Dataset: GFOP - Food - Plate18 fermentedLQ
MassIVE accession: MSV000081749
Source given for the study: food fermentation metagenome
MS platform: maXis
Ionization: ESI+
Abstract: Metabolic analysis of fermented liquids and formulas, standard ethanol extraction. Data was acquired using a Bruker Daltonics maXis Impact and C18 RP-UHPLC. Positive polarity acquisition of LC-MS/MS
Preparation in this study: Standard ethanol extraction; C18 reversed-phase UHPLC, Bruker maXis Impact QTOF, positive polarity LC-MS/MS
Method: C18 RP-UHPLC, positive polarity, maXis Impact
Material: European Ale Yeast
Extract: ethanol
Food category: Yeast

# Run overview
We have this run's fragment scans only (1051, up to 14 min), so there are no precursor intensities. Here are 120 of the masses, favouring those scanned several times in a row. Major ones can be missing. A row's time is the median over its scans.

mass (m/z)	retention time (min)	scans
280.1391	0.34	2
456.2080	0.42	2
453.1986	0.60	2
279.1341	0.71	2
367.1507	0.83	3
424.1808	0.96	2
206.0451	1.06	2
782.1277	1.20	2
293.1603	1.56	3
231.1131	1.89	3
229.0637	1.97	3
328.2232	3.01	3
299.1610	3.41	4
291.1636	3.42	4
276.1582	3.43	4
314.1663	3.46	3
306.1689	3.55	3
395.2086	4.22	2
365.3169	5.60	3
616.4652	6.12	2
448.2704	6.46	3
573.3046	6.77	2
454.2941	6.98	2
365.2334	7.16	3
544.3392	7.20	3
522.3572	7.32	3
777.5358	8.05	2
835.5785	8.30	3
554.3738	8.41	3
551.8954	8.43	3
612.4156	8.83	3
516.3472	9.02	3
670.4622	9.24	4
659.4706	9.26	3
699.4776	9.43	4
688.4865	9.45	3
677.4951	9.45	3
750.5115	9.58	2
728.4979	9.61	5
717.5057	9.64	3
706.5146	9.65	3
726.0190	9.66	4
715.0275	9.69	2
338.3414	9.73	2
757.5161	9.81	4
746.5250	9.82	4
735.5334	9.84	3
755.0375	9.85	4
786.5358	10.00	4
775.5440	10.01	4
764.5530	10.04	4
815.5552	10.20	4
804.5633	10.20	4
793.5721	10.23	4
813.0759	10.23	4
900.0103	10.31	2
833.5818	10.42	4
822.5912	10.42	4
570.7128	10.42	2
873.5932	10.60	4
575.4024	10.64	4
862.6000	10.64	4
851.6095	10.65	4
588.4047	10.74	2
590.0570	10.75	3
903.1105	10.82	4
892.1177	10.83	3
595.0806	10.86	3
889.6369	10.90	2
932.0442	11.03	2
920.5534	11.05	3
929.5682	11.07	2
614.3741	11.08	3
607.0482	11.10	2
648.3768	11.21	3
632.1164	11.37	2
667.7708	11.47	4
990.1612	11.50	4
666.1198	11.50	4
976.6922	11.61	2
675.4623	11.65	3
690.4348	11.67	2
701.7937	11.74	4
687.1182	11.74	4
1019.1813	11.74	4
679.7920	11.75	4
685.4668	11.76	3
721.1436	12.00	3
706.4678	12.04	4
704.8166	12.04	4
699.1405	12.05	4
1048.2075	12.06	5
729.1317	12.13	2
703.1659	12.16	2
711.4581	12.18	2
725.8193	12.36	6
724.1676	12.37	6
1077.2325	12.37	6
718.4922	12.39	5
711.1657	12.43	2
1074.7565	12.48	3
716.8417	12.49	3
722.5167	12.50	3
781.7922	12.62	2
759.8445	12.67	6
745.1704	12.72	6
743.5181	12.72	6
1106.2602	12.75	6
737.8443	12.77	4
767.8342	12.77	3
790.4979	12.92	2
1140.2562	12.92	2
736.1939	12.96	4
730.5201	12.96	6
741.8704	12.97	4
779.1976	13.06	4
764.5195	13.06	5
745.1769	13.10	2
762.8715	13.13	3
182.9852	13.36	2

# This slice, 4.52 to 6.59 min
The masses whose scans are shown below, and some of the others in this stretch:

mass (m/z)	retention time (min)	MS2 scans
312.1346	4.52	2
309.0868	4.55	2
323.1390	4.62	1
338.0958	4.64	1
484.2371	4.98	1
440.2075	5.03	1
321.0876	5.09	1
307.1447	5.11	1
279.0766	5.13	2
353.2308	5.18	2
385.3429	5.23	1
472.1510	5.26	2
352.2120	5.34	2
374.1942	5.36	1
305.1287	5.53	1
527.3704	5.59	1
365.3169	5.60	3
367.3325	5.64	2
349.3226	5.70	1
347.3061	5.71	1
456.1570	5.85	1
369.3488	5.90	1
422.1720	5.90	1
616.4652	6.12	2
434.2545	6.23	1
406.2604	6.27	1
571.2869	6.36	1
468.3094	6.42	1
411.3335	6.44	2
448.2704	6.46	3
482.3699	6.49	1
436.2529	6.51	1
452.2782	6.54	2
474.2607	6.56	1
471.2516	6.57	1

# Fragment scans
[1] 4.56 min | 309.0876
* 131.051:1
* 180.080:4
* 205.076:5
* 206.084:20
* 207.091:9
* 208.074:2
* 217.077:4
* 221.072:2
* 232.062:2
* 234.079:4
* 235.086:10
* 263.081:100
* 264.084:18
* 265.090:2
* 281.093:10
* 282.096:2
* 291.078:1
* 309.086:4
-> Likely Flazin, O=C(O)c1cc2c([nH]c3ccccc32)c(-c2ccc(CO)o2)n1 (C17H12N2O4, [M+H]+). Likely class: Harmala alkaloids.
Peaks:
  309.086: C17H13N2O4+ precursor
  281.093: C16H13N2O3+ (loss of CO)
  263.081: C16H11N2O2+ (loss of CH2O2)
  235.086: C15H11N2O+ (loss of C2H2O3)
  206.084: C14H10N2+•
  205.076: C14H9N2+
  180.080: C13H10N+
Possible structures for C17H12N2O4 [M+H]+ (probability):
  0.81 Flazin, O=C(O)c1cc2c([nH]c3ccccc32)c(-c2ccc(CO)o2)n1
  0.19 not listed

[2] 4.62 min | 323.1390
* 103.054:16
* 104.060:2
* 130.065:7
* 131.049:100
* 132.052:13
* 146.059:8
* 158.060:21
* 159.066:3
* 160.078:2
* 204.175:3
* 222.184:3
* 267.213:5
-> [M+H]+ of C19H18N2O3; best candidate, uncertain: O=C(C=Cc1ccccc1)NCCC1(O)C(=O)Nc2ccccc21.
Peaks:
  158.060: C10H8NO+
  131.049: C9H7O+
  130.065: C9H8N+
  103.054: C8H7+
Possible structures for C19H18N2O3 [M+H]+ (probability):
  0.68 O=C(C=Cc1ccccc1)NCCC1(O)C(=O)Nc2ccccc21
  0.32 not listed

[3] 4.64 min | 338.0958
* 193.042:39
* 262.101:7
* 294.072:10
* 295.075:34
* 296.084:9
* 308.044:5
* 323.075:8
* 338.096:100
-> Tentative composition C18H16N3O2S+.

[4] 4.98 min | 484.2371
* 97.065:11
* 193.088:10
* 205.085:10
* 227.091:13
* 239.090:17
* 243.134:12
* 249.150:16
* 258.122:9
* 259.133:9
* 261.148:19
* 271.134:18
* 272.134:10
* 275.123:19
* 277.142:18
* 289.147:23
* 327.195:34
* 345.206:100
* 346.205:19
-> Tentative composition C24H38NO7S+.
Peaks:
  346.205: C17H32NO4S+
  345.206: C21H29O4+
  327.195: C21H27O3+
  289.147: C14H25O4S+
  271.134: C17H19O3+
  261.148: C16H21O3+
  259.133: C16H19O3+
  249.150: C15H21O3+
  239.090: C16H15S+
  227.091: C11H15O5+
  97.065: C6H9O+

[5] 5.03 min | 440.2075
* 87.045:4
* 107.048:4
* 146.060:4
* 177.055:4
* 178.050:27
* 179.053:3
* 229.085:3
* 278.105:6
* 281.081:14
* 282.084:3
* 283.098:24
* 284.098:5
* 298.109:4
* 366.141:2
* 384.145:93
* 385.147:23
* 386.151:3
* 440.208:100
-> Tentative composition C25H30NO6+.
Peaks:
  440.208: C25H30NO6+ precursor
  384.145: C21H22NO6+ (loss of C4H8)
  283.098: C17H15O4+
  281.081: C17H13O4+
  178.050: C9H8NO3+
  177.055: C10H9O3+
  146.060: C9H8NO+
  107.048: C7H7O+
  87.045: C4H7O2+

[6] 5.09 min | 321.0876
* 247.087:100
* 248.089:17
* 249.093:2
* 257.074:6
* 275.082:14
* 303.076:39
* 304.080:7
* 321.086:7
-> Ion C18H13N2O4+, likely [M+H]+ of C18H12N2O4; structure open.
Peaks:
  321.086: C18H13N2O4+ precursor
  303.076: C18H11N2O3+ (loss of H2O)
  275.082: C17H11N2O2+ (loss of CH2O2)
  247.087: C16H11N2O+ (loss of C2H2O3)

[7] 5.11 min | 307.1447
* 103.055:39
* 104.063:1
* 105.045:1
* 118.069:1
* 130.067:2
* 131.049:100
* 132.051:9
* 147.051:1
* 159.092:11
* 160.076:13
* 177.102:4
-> [M+H]+ of C19H18N2O2; best candidate, uncertain: N-[2-(5-hydroxy-1H-indol-3-yl)ethyl]-3-phenylprop-2-enamide, O=C(C=Cc1ccccc1)NCCc1c[nH]c2ccc(O)cc12. Likely class: Indoles and derivatives.
Peaks:
  160.076: C10H10NO+
  159.092: C10H11N2+
  131.049: C9H7O+
  103.055: C8H7+
Possible structures for C19H18N2O2 [M+H]+ (probability):
  0.61 N-[2-(5-hydroxy-1H-indol-3-yl)ethyl]-3-phenylprop-2-enamide, O=C(C=Cc1ccccc1)NCCc1c[nH]c2ccc(O)cc12
  0.39 not listed

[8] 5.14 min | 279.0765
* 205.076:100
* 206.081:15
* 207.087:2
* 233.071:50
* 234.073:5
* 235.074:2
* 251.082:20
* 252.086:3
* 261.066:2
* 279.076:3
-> Ion C16H11N2O3+, likely [M+H]+ of C16H10N2O3; structure open.
Peaks:
  279.076: C16H11N2O3+ precursor
  251.082: C15H11N2O2+ (loss of CO)
  233.071: C15H9N2O+ (loss of CH2O2)
  205.076: C14H9N2+ (loss of C2H2O3)
Possible structures for C16H10N2O3 [M+H]+ (probability):
  0.17 1-(furan-3-yl)-9H-pyrido[3,4-b]indole-3-carboxylic acid, O=C(O)c1cc2c([nH]c3ccccc32)c(-c2ccoc2)n1
  0.15 Dehydroxymethylflazine, O=C(O)c1cc2c([nH]c3ccccc32)c(-c2ccco2)n1
  0.68 not listed

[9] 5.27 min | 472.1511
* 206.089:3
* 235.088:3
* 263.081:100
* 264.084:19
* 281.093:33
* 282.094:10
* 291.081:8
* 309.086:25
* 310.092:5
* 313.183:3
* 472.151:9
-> Ion C26H22N3O6+, likely [M+H]+ of C26H21N3O6; structure open.
Peaks:
  472.151: C26H22N3O6+ precursor
  309.086: C17H13N2O4+
  281.093: C16H13N2O3+
  263.081: C16H11N2O2+
Possible structures for C26H21N3O6 [M+H]+ (probability):
  0.21 O=C(NC(Cc1ccc(O)cc1)C(=O)O)c1cc2c([nH]c3ccccc32)c(-c2ccc(CO)o2)n1 (in silico)
  0.79 not listed

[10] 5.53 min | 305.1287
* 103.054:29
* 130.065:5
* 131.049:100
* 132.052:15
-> Ion C19H17N2O2+, likely [M+H]+ of C19H16N2O2; structure open.
Peaks:
  131.049: C9H7O+
  130.065: C9H8N+
  103.054: C8H7+

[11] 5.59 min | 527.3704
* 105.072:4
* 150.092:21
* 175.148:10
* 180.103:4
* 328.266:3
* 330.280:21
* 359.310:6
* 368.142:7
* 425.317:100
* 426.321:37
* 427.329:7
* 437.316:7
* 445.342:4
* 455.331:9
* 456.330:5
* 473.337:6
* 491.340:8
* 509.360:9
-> Ion C28H51N2O7+, likely [M+H]+ of C28H50N2O7; structure open.
Peaks:
  509.360: C28H49N2O6+ (loss of H2O)
  473.337: C28H45N2O4+ (loss of 3 H2O)
  437.316: C28H41N2O2+
  425.317: C27H41N2O2+
  330.280: C22H36NO+
  175.148: C13H19+
  150.092: C9H12NO+

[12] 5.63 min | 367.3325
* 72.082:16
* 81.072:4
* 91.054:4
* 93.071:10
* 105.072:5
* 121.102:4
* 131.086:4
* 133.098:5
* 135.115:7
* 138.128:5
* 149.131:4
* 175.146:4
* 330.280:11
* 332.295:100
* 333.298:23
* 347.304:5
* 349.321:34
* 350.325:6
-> Ion C22H43N2O2+, likely [M+H]+ of C22H42N2O2; structure open.
Peaks:
  349.321: C22H41N2O+ (loss of H2O)
  332.295: C22H38NO+ (loss of H2O + NH3)
  138.128: C9H16N+
  133.098: C5H13N2O2+
  131.086: C10H11+
  121.102: C9H13+
  93.071: C7H9+
  91.054: C7H7+

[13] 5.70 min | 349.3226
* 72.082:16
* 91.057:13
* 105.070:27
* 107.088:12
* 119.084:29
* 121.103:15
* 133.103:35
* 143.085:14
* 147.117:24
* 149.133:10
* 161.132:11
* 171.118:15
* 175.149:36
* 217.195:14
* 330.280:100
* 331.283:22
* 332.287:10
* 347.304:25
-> Appears at about the same time as scan 12, and the two masses fit one molecule, C22H42N2O2, as [M+H]+ there and [M+H-H2O]+ here. So this ion is probably C22H41N2O+.

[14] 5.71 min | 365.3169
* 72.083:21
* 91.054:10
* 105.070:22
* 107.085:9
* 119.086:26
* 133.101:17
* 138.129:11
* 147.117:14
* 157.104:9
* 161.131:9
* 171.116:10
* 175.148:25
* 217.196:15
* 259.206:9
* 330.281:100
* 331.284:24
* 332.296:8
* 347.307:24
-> A weak lead: FA 18:3;O amide of putrescine, C22H40N2O2, [M+H]+.
Peaks:
  347.307: C22H39N2O+ (loss of H2O)
  330.281: C22H36NO+ (loss of H2O + NH3)
  217.196: C16H25+
  175.148: C13H19+
  147.117: C11H15+
  138.129: C9H16N+
  133.101: C10H13+
  119.086: C9H11+
  107.085: C8H11+
  105.070: C8H9+
  91.054: C7H7+

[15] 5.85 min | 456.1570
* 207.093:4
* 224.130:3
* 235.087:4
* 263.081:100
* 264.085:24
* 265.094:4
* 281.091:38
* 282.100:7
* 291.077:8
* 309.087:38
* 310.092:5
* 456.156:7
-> Ion C26H22N3O5+, likely [M+H]+ of C26H21N3O5; structure open.
Peaks:
  456.156: C26H22N3O5+ precursor
  309.087: C17H13N2O4+
  291.077: C17H11N2O3+
  281.091: C16H13N2O3+
  263.081: C16H11N2O2+
  235.087: C15H11N2O+
Possible structures for C26H21N3O5 [M+H]+ (probability):
  0.21 O=C(NC(Cc1ccccc1)C(=O)O)c1cc2c([nH]c3ccccc32)c(-c2ccc(CO)o2)n1 (in silico)
  0.79 not listed

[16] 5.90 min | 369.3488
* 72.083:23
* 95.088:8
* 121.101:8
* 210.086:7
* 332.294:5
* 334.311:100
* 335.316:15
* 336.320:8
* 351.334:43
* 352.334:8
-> Precursor loses H2O + NH3 to 334.311. Low-mass fragments fit 121.101 C9H13+.

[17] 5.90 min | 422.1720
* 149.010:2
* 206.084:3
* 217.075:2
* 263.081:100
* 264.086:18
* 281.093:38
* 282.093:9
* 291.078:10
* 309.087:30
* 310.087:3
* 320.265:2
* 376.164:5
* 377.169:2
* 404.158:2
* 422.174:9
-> Ion C23H24N3O5+, likely [M+H]+ of C23H23N3O5; structure open. Likely class: Harmala alkaloids.
Peaks:
  422.174: C23H24N3O5+ precursor
  309.087: C17H13N2O4+
  291.078: C17H11N2O3+
  281.093: C16H13N2O3+
  263.081: C16H11N2O2+
Possible structures for C23H23N3O5 [M+H]+ (probability):
  0.11 CC(C)CC(NC(=O)c1cc2c([nH]c3ccccc32)c(-c2ccc(CO)o2)n1)C(=O)O (in silico)
  0.08 CCC(C)C(NC(=O)c1cc2c([nH]c3ccccc32)c(-c2ccc(CO)o2)n1)C(=O)O (in silico)
  0.81 not listed

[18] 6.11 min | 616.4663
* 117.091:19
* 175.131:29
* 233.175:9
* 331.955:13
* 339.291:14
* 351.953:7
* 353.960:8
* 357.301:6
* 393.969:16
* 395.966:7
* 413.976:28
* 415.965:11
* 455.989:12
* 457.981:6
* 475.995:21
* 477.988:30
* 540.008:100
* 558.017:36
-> The ion is C30H66NO11+. A better scan would help confirm this. Much of the strong signal is not assigned to this ion.

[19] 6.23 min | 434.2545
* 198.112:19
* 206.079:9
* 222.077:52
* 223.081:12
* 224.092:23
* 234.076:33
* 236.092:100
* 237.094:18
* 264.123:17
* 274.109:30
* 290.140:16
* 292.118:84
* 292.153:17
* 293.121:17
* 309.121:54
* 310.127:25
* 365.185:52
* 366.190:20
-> Tentative composition C24H36NO6+.
Peaks:
  365.185: C19H27NO6+•
  309.121: C15H19NO6+•
  292.118: C15H18NO5+
  290.140: C16H20NO4+
  274.109: C15H16NO4+
  264.123: C14H18NO4+
  236.092: C12H14NO4+
  234.076: C12H12NO4+
  224.092: C11H14NO4+
  222.077: C11H12NO4+
  198.112: C10H16NO3+
Possible structures for C24H35NO6 [M+H]+ (probability):
  0.15 COc1ccnc(C(=O)CC(C)C(=O)OC(C)C(C)C2CCCC2)c1OC(=O)C(C)C
  0.04 COc1ccnc(C(=O)CC(C)C(=O)OC(C)C(OCC2CC2)C2CCCCC2)c1O
  0.81 not listed

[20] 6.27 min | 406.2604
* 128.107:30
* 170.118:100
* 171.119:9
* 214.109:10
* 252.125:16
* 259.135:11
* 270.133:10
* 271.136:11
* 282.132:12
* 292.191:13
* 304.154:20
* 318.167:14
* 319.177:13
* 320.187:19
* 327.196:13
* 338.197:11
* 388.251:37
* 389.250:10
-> Tentative composition C23H36NO5+. Likely class: Prenol lipids.
Peaks:
  388.251: C23H34NO4+ (loss of H2O)
  338.197: C18H28NO5+ (loss of C5H8)
  327.196: C21H27O3+
  320.187: C18H26NO4+ (loss of C5H10O)
  319.177: C18H25NO4+•
  304.154: C17H22NO4+
  292.191: C17H26NO3+
  270.133: C13H20NO5+
  252.125: C13H18NO4+
  170.118: C9H16NO2+
  128.107: C7H14NO+
Possible structures for C23H35NO5 [M+H]+ (probability):
  0.10 CCOC(=O)C1CCCN(CC2C(=O)OC3CC4(C)CCCC(C)C45OC5C32)C1
  0.07 CCOC(=O)C1CCN(CC2C(=O)OC3CC4(C)CCCC5(CO5)C4CC32)CC1
  0.04 CCOC(=O)C1CCN(CC2C(=O)OC3CC4(C)CCCC(C)C45OC5C32)CC1
  0.79 not listed

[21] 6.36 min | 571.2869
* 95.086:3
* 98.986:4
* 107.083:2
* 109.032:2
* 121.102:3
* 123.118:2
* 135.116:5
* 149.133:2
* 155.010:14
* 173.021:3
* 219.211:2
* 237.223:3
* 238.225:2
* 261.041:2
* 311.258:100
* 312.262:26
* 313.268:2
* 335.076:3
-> A weak lead: LPI 16:1, C25H47O12P, [M+H]+.
Peaks:
  311.258: C19H35O3+
  155.010: C3H8O5P+

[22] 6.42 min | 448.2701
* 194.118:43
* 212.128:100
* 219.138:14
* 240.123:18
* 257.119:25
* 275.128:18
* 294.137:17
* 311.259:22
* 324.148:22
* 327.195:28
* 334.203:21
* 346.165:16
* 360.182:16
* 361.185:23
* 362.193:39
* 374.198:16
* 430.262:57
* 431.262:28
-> The ion is C25H38NO6+.
Peaks:
  430.262: C25H36NO5+ (loss of H2O)
  374.198: C21H28NO5+ (loss of C4H10O)
  360.182: C20H26NO5+ (loss of C5H12O)
  346.165: C19H24NO5+
  334.203: C19H28NO4+
  327.195: C21H27O3+
  311.259: C19H35O3+
  275.128: C16H19O4+
  257.119: C16H17O3+
  240.123: C12H18NO4+
  219.138: C14H19O2+
  212.128: C11H18NO3+
  194.118: C11H16NO2+

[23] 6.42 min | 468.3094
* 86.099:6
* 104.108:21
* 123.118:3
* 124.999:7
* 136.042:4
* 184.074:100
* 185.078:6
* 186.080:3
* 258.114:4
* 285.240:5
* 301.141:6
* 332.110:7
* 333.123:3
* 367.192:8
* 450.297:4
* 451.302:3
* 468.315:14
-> lysophosphatidylcholine; LPC 14:0; C22H46NO7P; [M+H]+. Branching and the place of the chain on the backbone are not determined.
Peaks:
  468.315: C22H47NO7P+ precursor
  450.297: C22H45NO6P+ (loss of H2O)
  301.141: C11H26O7P+
  184.074: C5H15NO4P+
  124.999: C2H6O4P+
  104.108: C5H14NO+

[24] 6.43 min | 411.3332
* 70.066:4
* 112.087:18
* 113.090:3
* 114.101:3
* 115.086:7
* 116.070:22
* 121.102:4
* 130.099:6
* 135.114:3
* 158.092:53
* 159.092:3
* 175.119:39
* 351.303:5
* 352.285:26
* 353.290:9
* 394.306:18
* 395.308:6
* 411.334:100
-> A weak lead: FA 16:1 amide of arginine, C22H42N4O3, [M+H]+.
Peaks:
  411.334: C22H43N4O3+ precursor
  394.306: C22H40N3O3+ (loss of NH3)
  352.285: C21H38NO3+ (loss of CH5N3)
  351.303: C21H39N2O2+ (loss of CH4N2O)
  175.119: C6H15N4O2+
  159.092: C10H11N2+
  158.092: C6H12N3O2+
  135.114: C5H15N2O2+
  116.070: C5H10NO2+
  115.086: C5H11N2O+
  112.087: C5H10N3+

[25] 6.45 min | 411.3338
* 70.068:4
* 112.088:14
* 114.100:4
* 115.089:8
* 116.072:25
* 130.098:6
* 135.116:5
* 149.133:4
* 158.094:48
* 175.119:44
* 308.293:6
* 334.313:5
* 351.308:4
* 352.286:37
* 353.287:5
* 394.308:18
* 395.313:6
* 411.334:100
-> A weak lead: FA 16:1 amide of arginine, C22H42N4O3, [M+H]+.
Peaks:
  411.334: C22H43N4O3+ precursor
  394.308: C22H40N3O3+ (loss of NH3)
  352.286: C21H38NO3+ (loss of CH5N3)
  175.119: C6H15N4O2+
  158.094: C6H12N3O2+
  149.133: C11H17+
  135.116: C10H15+
  130.098: C5H12N3O+
  116.072: C5H10NO2+
  112.088: C5H10N3+

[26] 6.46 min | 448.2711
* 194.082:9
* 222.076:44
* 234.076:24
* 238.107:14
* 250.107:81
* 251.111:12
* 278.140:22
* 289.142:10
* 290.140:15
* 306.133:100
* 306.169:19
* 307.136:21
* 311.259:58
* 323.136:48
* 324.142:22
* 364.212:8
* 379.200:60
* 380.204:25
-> Tentative composition C25H38NO6+. A better scan would help confirm this.
Peaks:
  379.200: C20H29NO6+•
  364.212: C20H30NO5+ (loss of C5H8O)
  323.136: C16H21NO6+•
  311.259: C19H35O3+
  306.169: C17H24NO4+
  306.133: C16H20NO5+
  290.140: C16H20NO4+
  278.140: C15H20NO4+
  250.107: C13H16NO4+
  238.107: C12H16NO4+
  234.076: C12H12NO4+
  222.076: C11H12NO4+
  194.082: C10H12NO3+

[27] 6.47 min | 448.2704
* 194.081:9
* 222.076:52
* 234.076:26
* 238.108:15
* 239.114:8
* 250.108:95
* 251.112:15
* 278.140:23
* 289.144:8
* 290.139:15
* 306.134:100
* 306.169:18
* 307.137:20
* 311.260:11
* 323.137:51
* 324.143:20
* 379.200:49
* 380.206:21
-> Tentative composition C25H38NO6+. A better scan would help confirm this.
Peaks:
  379.200: C20H29NO6+•
  323.137: C16H21NO6+•
  311.260: C19H35O3+
  306.134: C16H20NO5+
  290.139: C16H20NO4+
  289.144: C17H21O4+
  278.140: C15H20NO4+
  250.108: C13H16NO4+
  238.108: C12H16NO4+
  234.076: C12H12NO4+
  222.076: C11H12NO4+
  194.081: C10H12NO3+

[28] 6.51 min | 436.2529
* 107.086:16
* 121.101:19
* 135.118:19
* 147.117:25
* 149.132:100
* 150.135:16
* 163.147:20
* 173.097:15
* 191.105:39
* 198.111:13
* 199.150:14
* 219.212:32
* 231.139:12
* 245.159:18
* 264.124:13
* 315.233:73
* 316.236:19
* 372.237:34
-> Tentative composition C24H38NO4S+.
Peaks:
  372.237: C23H34NOS+ (loss of CH2O2 + H2O)
  315.233: C21H31O2+
  264.124: C14H18NO4+
  231.139: C15H19O2+
  219.212: C16H27+
  173.097: C12H13O+
  149.132: C11H17+
  147.117: C11H15+
  121.101: C9H13+
  107.086: C8H11+

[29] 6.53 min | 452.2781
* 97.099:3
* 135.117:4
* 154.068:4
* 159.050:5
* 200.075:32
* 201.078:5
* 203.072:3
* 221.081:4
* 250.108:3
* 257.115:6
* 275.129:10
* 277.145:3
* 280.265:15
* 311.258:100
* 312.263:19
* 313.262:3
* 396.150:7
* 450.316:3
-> lysophosphatidylethanolamine; LPE 16:1; C21H42NO7P; [M+H]+.
Peaks:
  311.258: C19H35O3+
  280.265: C18H34NO+
  257.115: C9H22O6P+
  221.081: C12H13O4+
  135.117: C10H15+

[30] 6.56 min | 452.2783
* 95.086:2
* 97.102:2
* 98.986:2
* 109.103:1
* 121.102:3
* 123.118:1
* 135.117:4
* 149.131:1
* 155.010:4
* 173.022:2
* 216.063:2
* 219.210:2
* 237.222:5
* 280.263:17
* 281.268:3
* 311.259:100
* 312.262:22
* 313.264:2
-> LPE 16:1, C21H42NO7P, [M+H]+; lysophosphatidylethanolamine by its class-specific fragments. The chain is known only by its carbons and double bonds.
Peaks:
  311.259: C19H35O3+
  280.263: C18H34NO+
  237.222: C16H29O+
  135.117: C10H15+

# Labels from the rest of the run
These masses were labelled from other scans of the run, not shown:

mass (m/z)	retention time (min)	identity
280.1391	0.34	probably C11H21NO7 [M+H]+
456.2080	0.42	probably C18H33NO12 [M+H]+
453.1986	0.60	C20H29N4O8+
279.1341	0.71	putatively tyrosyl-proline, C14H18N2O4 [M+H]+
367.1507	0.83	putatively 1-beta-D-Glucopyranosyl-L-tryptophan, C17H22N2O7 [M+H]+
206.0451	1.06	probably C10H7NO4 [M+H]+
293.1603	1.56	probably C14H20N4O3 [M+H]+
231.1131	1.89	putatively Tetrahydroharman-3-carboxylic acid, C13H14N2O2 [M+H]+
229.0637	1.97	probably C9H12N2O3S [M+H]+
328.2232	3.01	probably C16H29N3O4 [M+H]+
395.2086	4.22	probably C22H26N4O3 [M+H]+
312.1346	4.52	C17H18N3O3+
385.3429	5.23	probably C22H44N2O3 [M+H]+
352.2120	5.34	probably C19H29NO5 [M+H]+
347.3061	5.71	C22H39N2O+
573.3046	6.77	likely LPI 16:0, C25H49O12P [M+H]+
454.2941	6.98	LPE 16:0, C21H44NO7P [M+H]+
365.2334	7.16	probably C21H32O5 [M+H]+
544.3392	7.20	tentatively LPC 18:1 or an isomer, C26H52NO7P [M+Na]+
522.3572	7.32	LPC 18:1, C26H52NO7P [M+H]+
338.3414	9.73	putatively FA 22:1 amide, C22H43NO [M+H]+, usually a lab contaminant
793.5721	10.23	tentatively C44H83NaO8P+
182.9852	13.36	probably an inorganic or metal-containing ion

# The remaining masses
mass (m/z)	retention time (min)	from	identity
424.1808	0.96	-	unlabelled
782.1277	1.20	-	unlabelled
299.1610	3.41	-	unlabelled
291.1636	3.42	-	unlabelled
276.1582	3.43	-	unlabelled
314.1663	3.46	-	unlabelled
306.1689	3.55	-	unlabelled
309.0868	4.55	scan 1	likely Flazin, C17H12N2O4 [M+H]+
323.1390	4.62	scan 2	tentatively O=C(C=Cc1ccccc1)NCCC1(O)C(=O)Nc2ccccc21, C19H18N2O3 [M+H]+
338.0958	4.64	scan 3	tentatively C18H16N3O2S+
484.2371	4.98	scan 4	tentatively C24H38NO7S+
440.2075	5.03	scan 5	tentatively C25H30NO6+
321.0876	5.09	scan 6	probably C18H12N2O4 [M+H]+
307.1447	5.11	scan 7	tentatively N-[2-(5-hydroxy-1H-indol-3-yl)ethyl]-3-phenylprop-2-enamide, C19H18N2O2 [M+H]+
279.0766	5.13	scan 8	probably C16H10N2O3 [M+H]+
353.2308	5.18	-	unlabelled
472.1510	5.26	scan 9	probably C26H21N3O6 [M+H]+
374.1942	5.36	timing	probably [M+Na]+ of the molecule that gives 352.2120 (C19H29NO5)
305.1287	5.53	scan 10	probably C19H16N2O2 [M+H]+
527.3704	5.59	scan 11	probably C28H50N2O7 [M+H]+
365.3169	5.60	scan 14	tentatively FA 18:3;O amide of putrescine, C22H40N2O2 [M+H]+
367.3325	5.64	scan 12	probably C22H42N2O2 [M+H]+
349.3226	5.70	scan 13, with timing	probably [M+H-H2O]+ of the molecule that gives 367.3325 (C22H42N2O2)
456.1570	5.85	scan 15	probably C26H21N3O5 [M+H]+
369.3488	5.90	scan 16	unlabelled
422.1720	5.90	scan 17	probably C23H23N3O5 [M+H]+
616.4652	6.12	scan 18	probably C30H66NO11+ (the spectrum may be mixed)
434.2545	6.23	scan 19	tentatively C24H36NO6+
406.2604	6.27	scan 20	tentatively C23H36NO5+
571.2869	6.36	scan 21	tentatively LPI 16:1, C25H47O12P [M+H]+
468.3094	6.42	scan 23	LPC 14:0, C22H46NO7P [M+H]+
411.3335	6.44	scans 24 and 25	tentatively FA 16:1 amide of arginine, C22H42N4O3 [M+H]+
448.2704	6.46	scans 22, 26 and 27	C25H38NO6+
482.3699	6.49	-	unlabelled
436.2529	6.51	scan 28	tentatively C24H38NO4S+
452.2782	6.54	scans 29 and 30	LPE 16:1, C21H42NO7P [M+H]+
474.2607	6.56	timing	probably [M+Na]+ of the molecule that gives 452.2782 (LPE 16:1)
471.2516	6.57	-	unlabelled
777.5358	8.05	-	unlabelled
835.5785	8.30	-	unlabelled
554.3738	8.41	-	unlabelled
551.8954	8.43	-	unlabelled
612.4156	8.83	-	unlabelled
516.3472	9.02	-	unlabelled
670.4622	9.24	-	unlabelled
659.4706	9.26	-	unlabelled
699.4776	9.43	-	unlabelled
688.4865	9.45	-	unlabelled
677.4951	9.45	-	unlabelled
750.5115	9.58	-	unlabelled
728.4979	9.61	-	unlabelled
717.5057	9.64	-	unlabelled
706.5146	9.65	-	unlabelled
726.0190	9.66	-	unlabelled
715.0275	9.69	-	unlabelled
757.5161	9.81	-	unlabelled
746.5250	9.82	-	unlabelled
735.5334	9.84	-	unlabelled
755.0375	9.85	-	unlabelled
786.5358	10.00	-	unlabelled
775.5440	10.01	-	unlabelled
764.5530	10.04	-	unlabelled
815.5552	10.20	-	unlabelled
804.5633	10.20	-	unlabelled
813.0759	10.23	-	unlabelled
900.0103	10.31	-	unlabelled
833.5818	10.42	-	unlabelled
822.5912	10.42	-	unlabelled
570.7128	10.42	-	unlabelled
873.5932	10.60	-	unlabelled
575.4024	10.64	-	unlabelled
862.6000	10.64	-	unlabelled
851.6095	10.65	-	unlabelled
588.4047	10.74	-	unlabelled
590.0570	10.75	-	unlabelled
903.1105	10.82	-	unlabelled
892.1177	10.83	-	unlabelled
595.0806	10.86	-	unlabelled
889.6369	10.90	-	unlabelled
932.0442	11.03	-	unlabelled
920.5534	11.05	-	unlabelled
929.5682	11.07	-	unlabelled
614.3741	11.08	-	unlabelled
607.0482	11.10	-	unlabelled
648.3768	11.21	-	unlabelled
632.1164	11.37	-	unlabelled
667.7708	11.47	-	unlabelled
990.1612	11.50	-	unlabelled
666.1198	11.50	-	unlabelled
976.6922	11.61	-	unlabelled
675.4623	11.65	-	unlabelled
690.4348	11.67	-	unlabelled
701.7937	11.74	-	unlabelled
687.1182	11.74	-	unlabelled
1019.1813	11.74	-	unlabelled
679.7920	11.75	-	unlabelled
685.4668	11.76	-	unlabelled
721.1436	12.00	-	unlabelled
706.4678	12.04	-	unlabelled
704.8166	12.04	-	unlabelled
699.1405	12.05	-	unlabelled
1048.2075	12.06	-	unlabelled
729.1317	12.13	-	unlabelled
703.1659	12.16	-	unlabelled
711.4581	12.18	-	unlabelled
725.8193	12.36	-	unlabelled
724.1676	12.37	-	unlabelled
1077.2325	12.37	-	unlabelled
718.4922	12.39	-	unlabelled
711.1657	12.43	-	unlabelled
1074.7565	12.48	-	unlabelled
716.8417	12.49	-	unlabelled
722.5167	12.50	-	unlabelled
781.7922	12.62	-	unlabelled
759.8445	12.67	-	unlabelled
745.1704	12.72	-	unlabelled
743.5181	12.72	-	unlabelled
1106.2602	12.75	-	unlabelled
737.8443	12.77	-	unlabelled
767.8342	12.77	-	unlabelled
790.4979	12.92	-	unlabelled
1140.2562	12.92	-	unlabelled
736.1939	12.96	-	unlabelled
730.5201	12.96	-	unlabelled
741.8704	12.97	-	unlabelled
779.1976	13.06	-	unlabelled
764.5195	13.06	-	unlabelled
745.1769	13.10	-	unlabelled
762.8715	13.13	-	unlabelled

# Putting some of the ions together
- At 5.34 min, 2 masses probably come from one molecule, C19H29NO5: 352.2120 [M+H]+ and 374.1942 [M+Na]+.
- At 5.64 min, 2 masses probably come from one molecule, C22H42N2O2: 367.3325 [M+H]+ and 349.3226 [M+H-H2O]+.
- At 6.54 min, 2 masses probably come from one molecule, LPE 16:1 (C21H42NO7P): 452.2782 [M+H]+ and 474.2607 [M+Na]+.